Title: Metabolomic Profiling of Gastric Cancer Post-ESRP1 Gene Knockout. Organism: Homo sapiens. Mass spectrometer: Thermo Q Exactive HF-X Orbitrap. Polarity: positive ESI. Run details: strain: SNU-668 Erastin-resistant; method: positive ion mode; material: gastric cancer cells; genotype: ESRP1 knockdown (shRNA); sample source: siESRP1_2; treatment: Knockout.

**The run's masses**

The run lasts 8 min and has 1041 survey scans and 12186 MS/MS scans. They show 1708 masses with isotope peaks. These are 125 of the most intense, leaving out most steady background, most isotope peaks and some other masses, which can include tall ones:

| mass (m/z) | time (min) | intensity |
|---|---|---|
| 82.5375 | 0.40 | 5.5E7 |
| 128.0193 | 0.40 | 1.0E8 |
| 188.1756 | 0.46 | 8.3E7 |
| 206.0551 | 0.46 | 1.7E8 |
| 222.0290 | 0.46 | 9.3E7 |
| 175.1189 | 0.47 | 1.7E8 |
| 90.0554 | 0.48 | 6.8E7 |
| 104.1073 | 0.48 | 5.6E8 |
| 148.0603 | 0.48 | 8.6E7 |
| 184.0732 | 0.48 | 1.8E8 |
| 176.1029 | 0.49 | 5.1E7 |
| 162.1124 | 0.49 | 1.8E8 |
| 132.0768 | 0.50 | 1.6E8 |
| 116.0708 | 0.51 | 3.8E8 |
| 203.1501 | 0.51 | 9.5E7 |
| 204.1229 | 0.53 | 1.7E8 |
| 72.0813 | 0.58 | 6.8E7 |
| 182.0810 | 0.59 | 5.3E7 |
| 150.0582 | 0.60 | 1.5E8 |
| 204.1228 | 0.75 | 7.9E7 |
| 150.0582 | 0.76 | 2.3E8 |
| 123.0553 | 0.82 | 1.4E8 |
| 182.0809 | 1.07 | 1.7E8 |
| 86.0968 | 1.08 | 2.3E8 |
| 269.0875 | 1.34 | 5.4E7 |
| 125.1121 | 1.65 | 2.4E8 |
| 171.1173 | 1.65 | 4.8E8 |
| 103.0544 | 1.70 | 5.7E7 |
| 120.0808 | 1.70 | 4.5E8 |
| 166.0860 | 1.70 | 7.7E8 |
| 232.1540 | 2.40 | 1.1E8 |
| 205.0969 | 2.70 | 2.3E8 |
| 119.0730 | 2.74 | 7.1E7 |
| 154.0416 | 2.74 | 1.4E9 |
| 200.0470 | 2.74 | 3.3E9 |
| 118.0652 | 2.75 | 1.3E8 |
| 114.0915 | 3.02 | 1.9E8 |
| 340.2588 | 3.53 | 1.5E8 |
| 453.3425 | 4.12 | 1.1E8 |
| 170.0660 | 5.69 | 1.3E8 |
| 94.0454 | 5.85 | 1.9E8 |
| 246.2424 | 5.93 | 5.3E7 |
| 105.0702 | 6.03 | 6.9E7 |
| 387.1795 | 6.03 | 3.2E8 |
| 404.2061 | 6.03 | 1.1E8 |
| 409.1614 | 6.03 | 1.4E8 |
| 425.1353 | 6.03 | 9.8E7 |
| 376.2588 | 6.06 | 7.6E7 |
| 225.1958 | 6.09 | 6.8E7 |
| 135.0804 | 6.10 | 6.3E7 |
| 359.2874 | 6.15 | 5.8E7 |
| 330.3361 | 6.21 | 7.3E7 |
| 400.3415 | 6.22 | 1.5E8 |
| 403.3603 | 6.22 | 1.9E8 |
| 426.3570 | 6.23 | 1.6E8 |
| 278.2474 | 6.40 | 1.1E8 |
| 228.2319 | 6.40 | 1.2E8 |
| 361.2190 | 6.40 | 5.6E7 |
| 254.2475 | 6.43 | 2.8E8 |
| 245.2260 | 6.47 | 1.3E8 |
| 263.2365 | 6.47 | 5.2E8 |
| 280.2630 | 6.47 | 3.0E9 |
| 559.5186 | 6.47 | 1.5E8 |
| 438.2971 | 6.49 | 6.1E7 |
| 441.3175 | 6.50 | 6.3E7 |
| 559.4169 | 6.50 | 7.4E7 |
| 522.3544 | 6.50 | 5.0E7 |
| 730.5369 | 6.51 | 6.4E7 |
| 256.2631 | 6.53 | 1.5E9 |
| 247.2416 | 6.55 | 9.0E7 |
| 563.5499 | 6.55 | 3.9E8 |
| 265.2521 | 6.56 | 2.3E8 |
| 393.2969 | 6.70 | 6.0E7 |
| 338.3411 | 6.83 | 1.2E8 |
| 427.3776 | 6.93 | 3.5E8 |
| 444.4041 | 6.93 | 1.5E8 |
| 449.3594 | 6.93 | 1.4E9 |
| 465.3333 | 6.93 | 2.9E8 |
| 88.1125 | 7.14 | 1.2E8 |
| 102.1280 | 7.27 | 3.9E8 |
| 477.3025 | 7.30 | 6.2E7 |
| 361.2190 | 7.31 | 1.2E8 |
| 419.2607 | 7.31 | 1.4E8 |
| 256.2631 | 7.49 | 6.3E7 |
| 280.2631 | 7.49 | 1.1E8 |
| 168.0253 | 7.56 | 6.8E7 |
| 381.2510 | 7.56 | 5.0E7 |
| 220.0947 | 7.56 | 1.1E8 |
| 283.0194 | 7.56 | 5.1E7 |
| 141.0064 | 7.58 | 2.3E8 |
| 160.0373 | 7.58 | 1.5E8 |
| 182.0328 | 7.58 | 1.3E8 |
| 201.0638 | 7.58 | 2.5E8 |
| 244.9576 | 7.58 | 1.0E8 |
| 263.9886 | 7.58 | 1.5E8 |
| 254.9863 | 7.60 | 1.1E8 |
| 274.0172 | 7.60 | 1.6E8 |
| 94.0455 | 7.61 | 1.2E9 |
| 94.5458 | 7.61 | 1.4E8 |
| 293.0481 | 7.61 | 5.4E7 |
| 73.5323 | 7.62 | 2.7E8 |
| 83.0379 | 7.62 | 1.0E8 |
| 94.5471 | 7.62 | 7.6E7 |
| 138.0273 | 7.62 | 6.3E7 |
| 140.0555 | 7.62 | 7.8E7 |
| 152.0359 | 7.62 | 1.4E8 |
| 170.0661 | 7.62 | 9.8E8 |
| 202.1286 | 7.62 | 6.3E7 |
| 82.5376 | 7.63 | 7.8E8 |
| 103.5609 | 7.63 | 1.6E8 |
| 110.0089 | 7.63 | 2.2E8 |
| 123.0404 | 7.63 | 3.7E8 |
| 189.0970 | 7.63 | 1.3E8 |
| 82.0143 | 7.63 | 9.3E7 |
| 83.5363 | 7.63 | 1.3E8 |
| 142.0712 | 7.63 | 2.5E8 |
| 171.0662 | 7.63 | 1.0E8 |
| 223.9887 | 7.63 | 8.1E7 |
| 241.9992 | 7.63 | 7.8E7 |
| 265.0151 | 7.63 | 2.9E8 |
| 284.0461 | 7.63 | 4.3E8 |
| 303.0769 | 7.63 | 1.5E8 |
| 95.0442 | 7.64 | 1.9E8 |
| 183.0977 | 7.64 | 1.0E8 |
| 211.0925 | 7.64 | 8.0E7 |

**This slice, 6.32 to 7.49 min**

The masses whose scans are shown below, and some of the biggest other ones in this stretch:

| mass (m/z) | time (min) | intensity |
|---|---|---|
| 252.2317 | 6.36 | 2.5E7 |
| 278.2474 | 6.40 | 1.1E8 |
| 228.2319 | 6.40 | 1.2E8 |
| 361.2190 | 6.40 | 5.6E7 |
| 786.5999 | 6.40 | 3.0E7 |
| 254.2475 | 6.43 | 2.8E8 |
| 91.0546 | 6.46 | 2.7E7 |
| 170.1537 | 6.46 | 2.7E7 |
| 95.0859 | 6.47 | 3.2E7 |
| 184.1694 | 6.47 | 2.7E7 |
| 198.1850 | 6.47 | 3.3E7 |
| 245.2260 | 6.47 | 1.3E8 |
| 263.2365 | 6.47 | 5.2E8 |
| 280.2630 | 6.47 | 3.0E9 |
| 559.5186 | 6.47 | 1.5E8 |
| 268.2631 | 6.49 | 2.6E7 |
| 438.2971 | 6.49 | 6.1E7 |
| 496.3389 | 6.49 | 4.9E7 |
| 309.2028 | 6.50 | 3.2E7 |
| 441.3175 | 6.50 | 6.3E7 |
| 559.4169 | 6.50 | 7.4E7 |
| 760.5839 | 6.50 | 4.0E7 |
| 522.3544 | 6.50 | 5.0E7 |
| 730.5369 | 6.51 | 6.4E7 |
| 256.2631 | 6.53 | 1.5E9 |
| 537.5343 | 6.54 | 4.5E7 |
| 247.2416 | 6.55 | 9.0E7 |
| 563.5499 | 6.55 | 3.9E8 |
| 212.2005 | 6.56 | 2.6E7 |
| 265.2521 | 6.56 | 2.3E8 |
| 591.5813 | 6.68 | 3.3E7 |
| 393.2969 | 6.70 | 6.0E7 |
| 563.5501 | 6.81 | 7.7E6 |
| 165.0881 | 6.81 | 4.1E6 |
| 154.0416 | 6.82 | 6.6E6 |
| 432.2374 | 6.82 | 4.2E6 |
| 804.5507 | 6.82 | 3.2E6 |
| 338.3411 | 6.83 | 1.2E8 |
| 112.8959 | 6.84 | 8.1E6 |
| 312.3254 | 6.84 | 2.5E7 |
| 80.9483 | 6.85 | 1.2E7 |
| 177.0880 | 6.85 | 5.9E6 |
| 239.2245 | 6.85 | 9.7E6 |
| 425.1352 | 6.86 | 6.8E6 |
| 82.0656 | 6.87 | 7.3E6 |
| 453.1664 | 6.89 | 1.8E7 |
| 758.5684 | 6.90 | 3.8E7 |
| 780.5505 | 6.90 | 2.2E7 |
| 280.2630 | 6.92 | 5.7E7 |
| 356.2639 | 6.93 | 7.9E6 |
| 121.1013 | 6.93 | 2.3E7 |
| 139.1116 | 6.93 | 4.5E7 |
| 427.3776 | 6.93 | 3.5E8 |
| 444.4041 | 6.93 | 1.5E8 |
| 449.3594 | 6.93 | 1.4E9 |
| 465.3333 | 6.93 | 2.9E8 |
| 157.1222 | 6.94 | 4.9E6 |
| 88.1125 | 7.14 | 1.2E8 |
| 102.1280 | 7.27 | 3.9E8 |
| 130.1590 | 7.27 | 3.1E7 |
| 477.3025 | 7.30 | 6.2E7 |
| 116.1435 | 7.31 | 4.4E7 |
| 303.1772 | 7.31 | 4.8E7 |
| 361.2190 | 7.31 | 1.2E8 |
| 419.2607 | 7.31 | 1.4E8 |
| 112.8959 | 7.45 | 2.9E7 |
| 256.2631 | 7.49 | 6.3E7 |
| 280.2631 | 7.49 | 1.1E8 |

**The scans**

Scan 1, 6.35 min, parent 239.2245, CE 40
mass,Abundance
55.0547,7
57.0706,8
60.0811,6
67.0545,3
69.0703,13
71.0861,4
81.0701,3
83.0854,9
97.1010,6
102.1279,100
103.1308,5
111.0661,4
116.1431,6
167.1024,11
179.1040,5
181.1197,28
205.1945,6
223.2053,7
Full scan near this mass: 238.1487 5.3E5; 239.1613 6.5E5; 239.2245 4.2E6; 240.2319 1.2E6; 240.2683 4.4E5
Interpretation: Fragments with one fitting formula: 116.1431 C7H18N+, 102.1279 C6H16N+, 60.0811 C3H10N+.

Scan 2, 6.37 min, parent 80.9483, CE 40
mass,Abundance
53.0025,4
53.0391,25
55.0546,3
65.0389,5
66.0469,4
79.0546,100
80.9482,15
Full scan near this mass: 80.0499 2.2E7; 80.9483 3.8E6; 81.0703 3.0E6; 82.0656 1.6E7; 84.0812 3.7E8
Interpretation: No annotation. The spectrum may be mixed.

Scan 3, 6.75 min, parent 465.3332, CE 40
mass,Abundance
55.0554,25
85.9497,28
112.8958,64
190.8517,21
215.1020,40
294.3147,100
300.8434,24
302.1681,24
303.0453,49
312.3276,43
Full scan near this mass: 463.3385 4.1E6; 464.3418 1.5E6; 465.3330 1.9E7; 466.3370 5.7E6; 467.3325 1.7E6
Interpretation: Ion formula C26H50KO4+; adduct and structure open. Another ion of the same compound would help confirm this.

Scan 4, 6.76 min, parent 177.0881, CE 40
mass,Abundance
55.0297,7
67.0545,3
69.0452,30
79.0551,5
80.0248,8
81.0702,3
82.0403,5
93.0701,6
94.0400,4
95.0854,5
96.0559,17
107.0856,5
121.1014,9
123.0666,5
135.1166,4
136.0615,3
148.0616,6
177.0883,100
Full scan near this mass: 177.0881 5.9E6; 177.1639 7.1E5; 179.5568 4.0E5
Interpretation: Likely formula C7H8N6 ([M+H]+, ion C7H9N6+). Confidence 0.79.
Peaks:
55.0297 C2H3N2+
69.0452 C3H5N2+
80.0248 C3H2N3+
82.0403 C3H4N3+
94.0400 C4H4N3+
96.0559 C4H6N3+
123.0666 C5H7N4+
136.0615 C5H6N5+
148.0616 C6H6N5+
177.0883 precursor

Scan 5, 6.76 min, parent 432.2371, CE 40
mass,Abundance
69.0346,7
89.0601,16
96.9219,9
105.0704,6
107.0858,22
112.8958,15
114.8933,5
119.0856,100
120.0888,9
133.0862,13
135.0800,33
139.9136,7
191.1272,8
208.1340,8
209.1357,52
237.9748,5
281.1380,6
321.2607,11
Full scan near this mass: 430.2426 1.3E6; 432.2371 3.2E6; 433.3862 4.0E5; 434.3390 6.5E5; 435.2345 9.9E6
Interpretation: Ion formula probably C24H34NO6+. Confidence 0.73.
Peaks:
69.0346 C4H5O+
105.0704 C8H9+
107.0858 C8H11+
119.0856 C9H11+
135.0800 C9H11O+
191.1272 C9H19O4+
208.1340 C12H18NO2+
281.1380 C15H21O5+

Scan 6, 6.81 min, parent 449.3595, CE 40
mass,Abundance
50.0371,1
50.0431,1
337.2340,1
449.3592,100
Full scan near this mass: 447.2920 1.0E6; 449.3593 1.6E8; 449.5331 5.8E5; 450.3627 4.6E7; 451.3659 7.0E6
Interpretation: Comes out with scan 3, and together they fit one molecule, C26H50O4, as [M+K]+ there and [M+Na]+ here. That would make the ion C26H50NaO4+.

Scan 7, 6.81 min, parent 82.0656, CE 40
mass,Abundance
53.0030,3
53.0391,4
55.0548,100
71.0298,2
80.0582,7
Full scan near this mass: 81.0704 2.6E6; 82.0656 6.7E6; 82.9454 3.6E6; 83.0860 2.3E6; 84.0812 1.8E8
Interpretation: Ion formula probably C5H8N+. Confidence 0.64.
Peaks:
53.0391 C4H5+
55.0548 C4H7+

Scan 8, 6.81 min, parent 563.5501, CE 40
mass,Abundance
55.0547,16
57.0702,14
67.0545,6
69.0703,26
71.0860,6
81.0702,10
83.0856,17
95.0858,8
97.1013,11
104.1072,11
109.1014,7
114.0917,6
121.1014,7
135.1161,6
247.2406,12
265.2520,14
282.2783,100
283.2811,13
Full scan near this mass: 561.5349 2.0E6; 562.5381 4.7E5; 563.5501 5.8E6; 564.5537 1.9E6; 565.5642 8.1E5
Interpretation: Ion formula C36H71N2O2+; adduct and structure open.

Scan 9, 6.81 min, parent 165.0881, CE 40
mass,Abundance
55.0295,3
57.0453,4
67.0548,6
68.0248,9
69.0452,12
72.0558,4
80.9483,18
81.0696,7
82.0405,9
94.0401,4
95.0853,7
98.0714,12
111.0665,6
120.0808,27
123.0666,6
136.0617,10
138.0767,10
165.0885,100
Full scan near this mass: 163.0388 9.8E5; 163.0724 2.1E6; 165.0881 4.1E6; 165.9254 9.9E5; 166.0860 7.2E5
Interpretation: Ion formula probably C6H9N6+. This spectrum alone may not be enough to confirm it. Confidence 0.83.
Peaks:
55.0295 C2H3N2+
57.0453 C2H5N2+
69.0452 C3H5N2+
82.0405 C3H4N3+
94.0401 C4H4N3+
98.0714 C4H8N3+
111.0665 C4H7N4+
123.0666 C5H7N4+
136.0617 C5H6N5+
138.0767 C5H8N5+
165.0885 precursor

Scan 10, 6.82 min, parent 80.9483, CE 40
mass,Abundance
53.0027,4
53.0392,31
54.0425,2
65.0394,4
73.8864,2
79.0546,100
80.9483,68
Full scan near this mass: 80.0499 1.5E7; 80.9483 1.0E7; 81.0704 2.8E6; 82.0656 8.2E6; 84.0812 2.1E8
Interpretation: Unknown.

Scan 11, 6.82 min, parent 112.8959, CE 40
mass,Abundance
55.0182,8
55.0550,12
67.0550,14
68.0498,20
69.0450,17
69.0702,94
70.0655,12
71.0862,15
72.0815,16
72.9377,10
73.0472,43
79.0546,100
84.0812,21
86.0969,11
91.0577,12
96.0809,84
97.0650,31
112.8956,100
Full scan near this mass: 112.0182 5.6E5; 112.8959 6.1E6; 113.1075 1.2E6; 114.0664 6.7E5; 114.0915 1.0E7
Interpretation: No confident match or formula.

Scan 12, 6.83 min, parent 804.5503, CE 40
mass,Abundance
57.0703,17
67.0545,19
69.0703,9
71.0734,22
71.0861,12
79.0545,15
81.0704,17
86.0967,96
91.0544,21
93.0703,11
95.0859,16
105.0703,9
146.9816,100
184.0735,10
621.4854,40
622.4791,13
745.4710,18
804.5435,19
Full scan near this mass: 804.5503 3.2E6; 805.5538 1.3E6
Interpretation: A weak lead: PC 36:4, C44H80NO8P, [M+Na]+. Confidence 0.58.
Peaks:
57.0703 C4H9+
67.0545 C5H7+
69.0703 C5H9+
71.0861 C5H11+
79.0545 C6H7+
81.0704 C6H9+
86.0967 C5H12N+
91.0544 C7H7+
93.0703 C7H9+
95.0859 C7H11+
105.0703 C8H9+
146.9816 C2H5NaO4P+
804.5435 precursor

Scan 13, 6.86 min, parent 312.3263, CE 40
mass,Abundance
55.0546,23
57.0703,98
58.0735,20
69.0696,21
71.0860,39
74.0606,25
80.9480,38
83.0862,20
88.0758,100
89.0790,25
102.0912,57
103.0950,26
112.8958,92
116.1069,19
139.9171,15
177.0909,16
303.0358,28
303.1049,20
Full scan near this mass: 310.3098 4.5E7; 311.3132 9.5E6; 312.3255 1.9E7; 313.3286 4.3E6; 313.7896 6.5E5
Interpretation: Likely formula C20H41NO ([M+H]+, ion C20H42NO+). Confidence 0.86.
Chance of each structure for C20H41NO [M+H]+:
Icosanamide, CCCCCCCCCCCCCCCCCCCC(N)=O (12%)
3,7,11,15-tetramethylhexadecanamide, CC(C)CCCC(C)CCCC(C)CCCC(C)CC(N)=O (4%)
something else (84%)
Peaks:
55.0546 C4H7+
57.0703 C4H9+
69.0696 C5H9+
71.0860 C5H11+
74.0606 C3H8NO+
83.0862 C6H11+
88.0758 C4H10NO+
102.0912 C5H12NO+
116.1069 C6H14NO+

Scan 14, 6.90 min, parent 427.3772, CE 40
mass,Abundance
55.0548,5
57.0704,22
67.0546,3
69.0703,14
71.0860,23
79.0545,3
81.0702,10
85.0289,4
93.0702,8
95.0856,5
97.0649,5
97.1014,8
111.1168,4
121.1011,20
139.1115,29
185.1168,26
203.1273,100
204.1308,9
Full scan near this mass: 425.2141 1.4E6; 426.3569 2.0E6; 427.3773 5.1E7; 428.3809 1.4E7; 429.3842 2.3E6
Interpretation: Comes out with scan 6, and together they fit one molecule, C26H50O4, as [M+Na]+ there and [M+H]+ here. That would make the ion C26H51O4+.
Chance of each structure for C26H50O4 [M+H]+:
bis (2ethylhexyl) sebacate, CCCCC(CC)COC(=O)CCCCCCCCC(=O)OCC(CC)CCCC (11%)
Dioctyl sebacate, CCCCCCCCOC(=O)CCCCCCCCC(=O)OCCCCCCCC (8%)
something else (81%)
Peaks:
55.0548 C4H7+
57.0704 C4H9+
69.0703 C5H9+
71.0860 C5H11+
81.0702 C6H9+
93.0702 C7H9+
95.0856 C7H11+
97.0649 C6H9O+
97.1014 C7H13+
121.1011 C9H13+
139.1115 C9H15O+
185.1168 C10H17O3+
203.1273 C10H19O4+

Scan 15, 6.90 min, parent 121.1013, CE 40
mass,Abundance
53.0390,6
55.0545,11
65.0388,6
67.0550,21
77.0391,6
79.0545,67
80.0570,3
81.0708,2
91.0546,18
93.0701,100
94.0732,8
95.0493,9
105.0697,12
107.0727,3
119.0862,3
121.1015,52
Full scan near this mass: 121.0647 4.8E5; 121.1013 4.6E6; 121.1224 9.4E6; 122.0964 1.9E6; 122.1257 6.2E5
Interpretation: Ion formula C9H13+; adduct and structure open. May be an in-source fragment. Confidence 1.00.
Peaks:
53.0390 C4H5+
55.0545 C4H7+
65.0388 C5H5+
67.0550 C5H7+
77.0391 C6H5+
79.0545 C6H7+
91.0546 C7H7+
93.0701 C7H9+
105.0697 C8H9+
121.1015 precursor

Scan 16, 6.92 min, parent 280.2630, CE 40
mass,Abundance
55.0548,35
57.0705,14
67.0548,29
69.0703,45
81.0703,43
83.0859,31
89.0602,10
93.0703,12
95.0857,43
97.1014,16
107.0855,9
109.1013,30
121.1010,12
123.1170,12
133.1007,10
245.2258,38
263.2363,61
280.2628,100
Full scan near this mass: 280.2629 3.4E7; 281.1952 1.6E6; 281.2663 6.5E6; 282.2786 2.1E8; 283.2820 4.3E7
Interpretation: Ion formula C18H34NO+; adduct and structure open. Confidence 1.00. Class: Fatty Acyls. May be an in-source fragment.
Peaks:
55.0548 C4H7+
57.0705 C4H9+
67.0548 C5H7+
69.0703 C5H9+
81.0703 C6H9+
83.0859 C6H11+
93.0703 C7H9+
95.0857 C7H11+
97.1014 C7H13+
107.0855 C8H11+
109.1013 C8H13+
121.1010 C9H13+
123.1170 C9H15+
133.1007 C10H13+
245.2258 C18H29+
263.2363 C18H31O+
280.2628 precursor

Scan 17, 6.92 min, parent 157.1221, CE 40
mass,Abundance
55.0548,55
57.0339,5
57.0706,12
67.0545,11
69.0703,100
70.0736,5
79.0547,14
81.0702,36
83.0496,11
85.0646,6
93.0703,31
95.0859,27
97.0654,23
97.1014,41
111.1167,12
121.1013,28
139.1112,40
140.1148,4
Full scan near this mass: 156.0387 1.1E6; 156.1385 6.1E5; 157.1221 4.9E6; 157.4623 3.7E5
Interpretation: [M+H]+ of C9H16O2; a weak lead is Delta-nonalactone, CCCCC1CCCC(=O)O1 or something close to it. Confidence 0.50. Class: Lactones.
Chance of each structure for C9H16O2 [M+H]+:
Delta-nonalactone, CCCCC1CCCC(=O)O1 (28%)
-Nonanolactone, CCCCCC1CCC(=O)O1 (14%)
3-Methyl-4-octanolide, CCCCC1OC(=O)CC1C (5%)
4-Hydroxynonenal, CCCCCC(O)C=CC=O (3%)
something else (50%)
Peaks:
55.0548 C4H7+
57.0339 C3H5O+
57.0706 C4H9+
67.0545 C5H7+
69.0703 C5H9+
79.0547 C6H7+
81.0702 C6H9+
83.0496 C5H7O+
85.0646 C5H9O+
93.0703 C7H9+
95.0859 C7H11+
97.0654 C6H9O+
97.1014 C7H13+
111.1167 C8H15+
121.1013 C9H13+
139.1112 C9H15O+

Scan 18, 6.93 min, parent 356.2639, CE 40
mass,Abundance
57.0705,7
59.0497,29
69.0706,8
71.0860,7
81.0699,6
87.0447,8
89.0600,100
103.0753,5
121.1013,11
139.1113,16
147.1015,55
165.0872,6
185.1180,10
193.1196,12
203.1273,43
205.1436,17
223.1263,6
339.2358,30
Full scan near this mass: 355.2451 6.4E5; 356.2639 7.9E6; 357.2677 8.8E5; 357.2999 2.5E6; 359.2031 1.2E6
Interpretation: Likely formula C16H34O7 ([M+NH4]+, ion C16H38NO7+). Confidence 0.93. Class: Organooxygen compounds.
Chance of each structure for C16H34O7 [M+NH4]+:
CC(O)COC(C)COC(C)COC(C)COCCOCCO (14%)
OCCCOCCCOCCCOCCCOCCOCCO (in silico) (4%)
something else (82%)
Peaks:
57.0705 C4H9+
59.0497 C3H7O+
69.0706 C5H9+
71.0860 C5H11+
81.0699 C6H9+
87.0447 C4H7O2+
89.0600 C4H9O2+
103.0753 C5H11O2+
121.1013 C9H13+
139.1113 C9H15O+
147.1015 C7H15O3+
185.1180 C10H17O3+

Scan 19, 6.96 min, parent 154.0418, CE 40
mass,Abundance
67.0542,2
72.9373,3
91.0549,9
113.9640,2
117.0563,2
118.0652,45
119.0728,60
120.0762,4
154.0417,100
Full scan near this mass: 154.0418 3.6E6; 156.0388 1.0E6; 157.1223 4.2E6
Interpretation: Ion formula C8H9ClN+; adduct and structure open. May be an in-source fragment. Confidence 0.99.
Peaks:
91.0549 C7H7+
118.0652 C8H8N+
119.0728 C8H9N+•
154.0417 precursor

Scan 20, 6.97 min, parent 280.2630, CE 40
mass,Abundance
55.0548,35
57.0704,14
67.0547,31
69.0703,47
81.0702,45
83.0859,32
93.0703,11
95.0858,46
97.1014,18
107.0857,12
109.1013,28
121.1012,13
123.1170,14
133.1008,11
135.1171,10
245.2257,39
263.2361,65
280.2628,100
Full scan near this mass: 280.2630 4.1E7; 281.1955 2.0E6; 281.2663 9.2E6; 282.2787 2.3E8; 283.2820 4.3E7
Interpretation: Ion formula C18H34NO+; adduct and structure open. Confidence 1.00. Class: Fatty Acyls.
Peaks:
55.0548 C4H7+
57.0704 C4H9+
67.0547 C5H7+
69.0703 C5H9+
81.0702 C6H9+
83.0859 C6H11+
93.0703 C7H9+
95.0858 C7H11+
97.1014 C7H13+
107.0857 C8H11+
109.1013 C8H13+
121.1012 C9H13+
123.1170 C9H15+
133.1008 C10H13+
135.1171 C10H15+
245.2257 C18H29+
280.2628 precursor

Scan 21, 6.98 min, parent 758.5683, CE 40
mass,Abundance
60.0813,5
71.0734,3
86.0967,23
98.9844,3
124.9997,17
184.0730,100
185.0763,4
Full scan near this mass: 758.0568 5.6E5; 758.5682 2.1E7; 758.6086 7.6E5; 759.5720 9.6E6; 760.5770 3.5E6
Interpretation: PC 34:2, C42H80NO8P, [M+H]+; phosphatidylcholine by its class-specific fragments. Only the total of carbons and double bonds is known.
Peaks:
60.0813 C3H10N+
86.0967 C5H12N+
124.9997 C2H6O4P+
184.0730 C5H15NO4P+

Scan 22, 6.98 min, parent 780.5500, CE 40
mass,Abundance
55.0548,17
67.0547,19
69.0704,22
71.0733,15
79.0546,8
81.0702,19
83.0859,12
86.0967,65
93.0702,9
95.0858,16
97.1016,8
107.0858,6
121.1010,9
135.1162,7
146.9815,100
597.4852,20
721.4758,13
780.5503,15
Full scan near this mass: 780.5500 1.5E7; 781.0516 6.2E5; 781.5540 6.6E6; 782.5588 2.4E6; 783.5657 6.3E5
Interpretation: Elutes with scan 21, and together they fit one molecule, C42H80NO8P, as [M+H]+ there and [M+Na]+ here. That would make the ion C42H80NNaO8P+.
Peaks:
55.0548 C4H7+
67.0547 C5H7+
69.0704 C5H9+
79.0546 C6H7+
81.0702 C6H9+
83.0859 C6H11+
86.0967 C5H12N+
93.0702 C7H9+
95.0858 C7H11+
97.1016 C7H13+
107.0858 C8H11+
121.1010 C9H13+
135.1162 C10H15+
146.9815 C2H5NaO4P+
780.5503 precursor

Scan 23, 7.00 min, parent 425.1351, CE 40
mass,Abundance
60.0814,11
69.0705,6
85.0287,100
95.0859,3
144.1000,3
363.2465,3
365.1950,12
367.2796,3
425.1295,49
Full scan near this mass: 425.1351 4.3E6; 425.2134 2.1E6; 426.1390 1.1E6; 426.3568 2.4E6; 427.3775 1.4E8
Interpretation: Likely formula C22H26O6 ([M+K]+, ion C22H26KO6+). Another ion of the same compound would help confirm this. Confidence 0.73.
Peaks:
69.0705 C5H9+
85.0287 C4H5O2+

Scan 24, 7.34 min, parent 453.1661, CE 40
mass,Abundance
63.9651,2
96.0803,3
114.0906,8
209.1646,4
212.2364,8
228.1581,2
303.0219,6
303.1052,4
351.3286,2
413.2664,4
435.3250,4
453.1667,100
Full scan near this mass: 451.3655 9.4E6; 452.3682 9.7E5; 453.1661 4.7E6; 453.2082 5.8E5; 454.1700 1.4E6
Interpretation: Ion formula probably C24H30KO6+. Another ion of the same compound would help confirm this.

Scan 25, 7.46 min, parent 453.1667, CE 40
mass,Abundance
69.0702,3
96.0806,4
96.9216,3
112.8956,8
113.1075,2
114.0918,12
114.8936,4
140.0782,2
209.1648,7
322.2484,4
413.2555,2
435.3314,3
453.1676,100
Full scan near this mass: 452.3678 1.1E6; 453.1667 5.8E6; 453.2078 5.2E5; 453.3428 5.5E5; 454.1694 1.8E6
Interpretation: Ion formula probably C24H30KO6+. Another ion of the same compound would help confirm this.

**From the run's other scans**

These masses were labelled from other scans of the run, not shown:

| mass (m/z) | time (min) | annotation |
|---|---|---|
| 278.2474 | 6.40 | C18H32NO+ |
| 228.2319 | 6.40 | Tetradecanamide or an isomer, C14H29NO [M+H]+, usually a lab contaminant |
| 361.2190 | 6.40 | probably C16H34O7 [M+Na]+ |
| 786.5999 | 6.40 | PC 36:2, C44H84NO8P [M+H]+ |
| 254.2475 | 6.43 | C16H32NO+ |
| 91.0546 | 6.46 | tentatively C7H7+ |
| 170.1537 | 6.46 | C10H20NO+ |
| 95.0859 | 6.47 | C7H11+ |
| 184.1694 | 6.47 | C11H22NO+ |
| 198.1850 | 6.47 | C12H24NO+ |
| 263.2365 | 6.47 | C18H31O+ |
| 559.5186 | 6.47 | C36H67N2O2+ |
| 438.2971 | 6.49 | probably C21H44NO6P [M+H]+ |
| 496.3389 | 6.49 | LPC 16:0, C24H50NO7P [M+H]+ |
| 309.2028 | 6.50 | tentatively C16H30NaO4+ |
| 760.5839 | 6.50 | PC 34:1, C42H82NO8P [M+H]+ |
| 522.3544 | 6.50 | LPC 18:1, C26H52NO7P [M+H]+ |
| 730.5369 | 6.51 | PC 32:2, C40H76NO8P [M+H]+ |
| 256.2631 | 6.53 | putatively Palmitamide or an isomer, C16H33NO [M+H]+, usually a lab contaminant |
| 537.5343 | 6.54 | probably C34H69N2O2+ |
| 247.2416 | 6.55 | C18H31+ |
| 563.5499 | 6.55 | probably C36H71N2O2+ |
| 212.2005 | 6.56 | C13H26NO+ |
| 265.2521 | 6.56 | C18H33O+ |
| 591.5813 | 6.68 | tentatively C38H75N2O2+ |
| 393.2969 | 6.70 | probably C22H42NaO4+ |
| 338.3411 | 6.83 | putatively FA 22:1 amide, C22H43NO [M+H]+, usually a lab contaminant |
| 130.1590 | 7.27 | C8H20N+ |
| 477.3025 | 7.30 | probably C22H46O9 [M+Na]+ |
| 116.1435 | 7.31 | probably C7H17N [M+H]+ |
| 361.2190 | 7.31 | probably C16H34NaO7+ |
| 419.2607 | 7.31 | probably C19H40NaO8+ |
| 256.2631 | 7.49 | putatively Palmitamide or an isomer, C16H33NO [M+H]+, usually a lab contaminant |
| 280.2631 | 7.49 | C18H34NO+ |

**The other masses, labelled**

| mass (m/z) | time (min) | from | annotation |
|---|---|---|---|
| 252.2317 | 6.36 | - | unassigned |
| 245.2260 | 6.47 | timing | probably [M+H-H2O]+ of the molecule that gives 263.2365 (C18H30O) |
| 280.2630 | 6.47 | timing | probably [M+NH4]+ of the molecule that gives 263.2365 (C18H30O) |
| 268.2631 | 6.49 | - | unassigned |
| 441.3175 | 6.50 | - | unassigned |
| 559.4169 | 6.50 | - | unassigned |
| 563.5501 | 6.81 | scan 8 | probably C36H71N2O2+ |
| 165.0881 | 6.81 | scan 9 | tentatively C6H9N6+ |
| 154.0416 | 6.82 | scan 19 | C8H9ClN+ |
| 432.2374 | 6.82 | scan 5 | tentatively C24H34NO6+ |
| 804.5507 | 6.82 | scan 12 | tentatively PC 36:4, C44H80NO8P [M+Na]+ |
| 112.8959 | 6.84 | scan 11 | unassigned |
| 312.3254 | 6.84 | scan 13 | probably C20H41NO [M+H]+ |
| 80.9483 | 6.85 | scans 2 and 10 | unassigned |
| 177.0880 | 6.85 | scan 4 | probably C7H8N6 [M+H]+ |
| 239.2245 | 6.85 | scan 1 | unassigned |
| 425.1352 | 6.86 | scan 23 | probably C22H26O6 [M+K]+ |
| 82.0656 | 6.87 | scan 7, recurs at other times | tentatively C5H8N+ (perhaps background, or a peak's tail) |
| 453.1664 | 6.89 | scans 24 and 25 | tentatively C24H30KO6+ |
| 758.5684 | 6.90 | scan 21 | PC 34:2, C42H80NO8P [M+H]+ |
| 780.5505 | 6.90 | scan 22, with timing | probably [M+Na]+ of the molecule that gives 758.5684 (PC 34:2) |
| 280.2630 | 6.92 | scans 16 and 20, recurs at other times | C18H34NO+ (perhaps background, or a peak's tail) |
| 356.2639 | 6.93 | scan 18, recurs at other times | probably C16H34O7 [M+NH4]+ (perhaps background, or a peak's tail) |
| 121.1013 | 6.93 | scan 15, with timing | probably [M+H-2H2O]+ of the molecule that gives 157.1222 (tentatively Delta-nonalactone or an isomer) |
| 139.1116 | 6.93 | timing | probably [M+H-H2O]+ of the molecule that gives 157.1222 (tentatively Delta-nonalactone or an isomer) |
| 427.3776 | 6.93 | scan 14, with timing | probably [M+H]+ of the molecule that gives 449.3594 (C26H50O4) |
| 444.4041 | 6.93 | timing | probably [M+NH4]+ of the molecule that gives 449.3594 (C26H50O4) |
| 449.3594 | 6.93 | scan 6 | probably C26H50O4 [M+Na]+ |
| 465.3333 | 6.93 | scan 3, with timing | probably [M+K]+ of the molecule that gives 449.3594 (C26H50O4) |
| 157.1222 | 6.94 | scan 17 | tentatively Delta-nonalactone or an isomer, C9H16O2 [M+H]+ |
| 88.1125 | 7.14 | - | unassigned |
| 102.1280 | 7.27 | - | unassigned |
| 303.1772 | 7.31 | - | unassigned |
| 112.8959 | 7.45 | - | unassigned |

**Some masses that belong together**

- At 6.47 min, 3 masses probably come from one molecule, C18H30O: 263.2365 [M+H]+, 280.2630 [M+NH4]+ and 245.2260 [M+H-H2O]+.
- At 6.90 min, 2 masses probably come from one molecule, PC 34:2 (C42H80NO8P): 758.5684 [M+H]+ and 780.5505 [M+Na]+.
- At 6.93 min, 4 masses probably come from one molecule, C26H50O4: 449.3594 [M+Na]+, 427.3776 [M+H]+, 444.4041 [M+NH4]+ and 465.3333 [M+K]+.
- At 6.94 min, 3 masses probably come from one molecule, tentatively Delta-nonalactone or an isomer (C9H16O2): 157.1222 [M+H]+, 139.1116 [M+H-H2O]+ and 121.1013 [M+H-2H2O]+.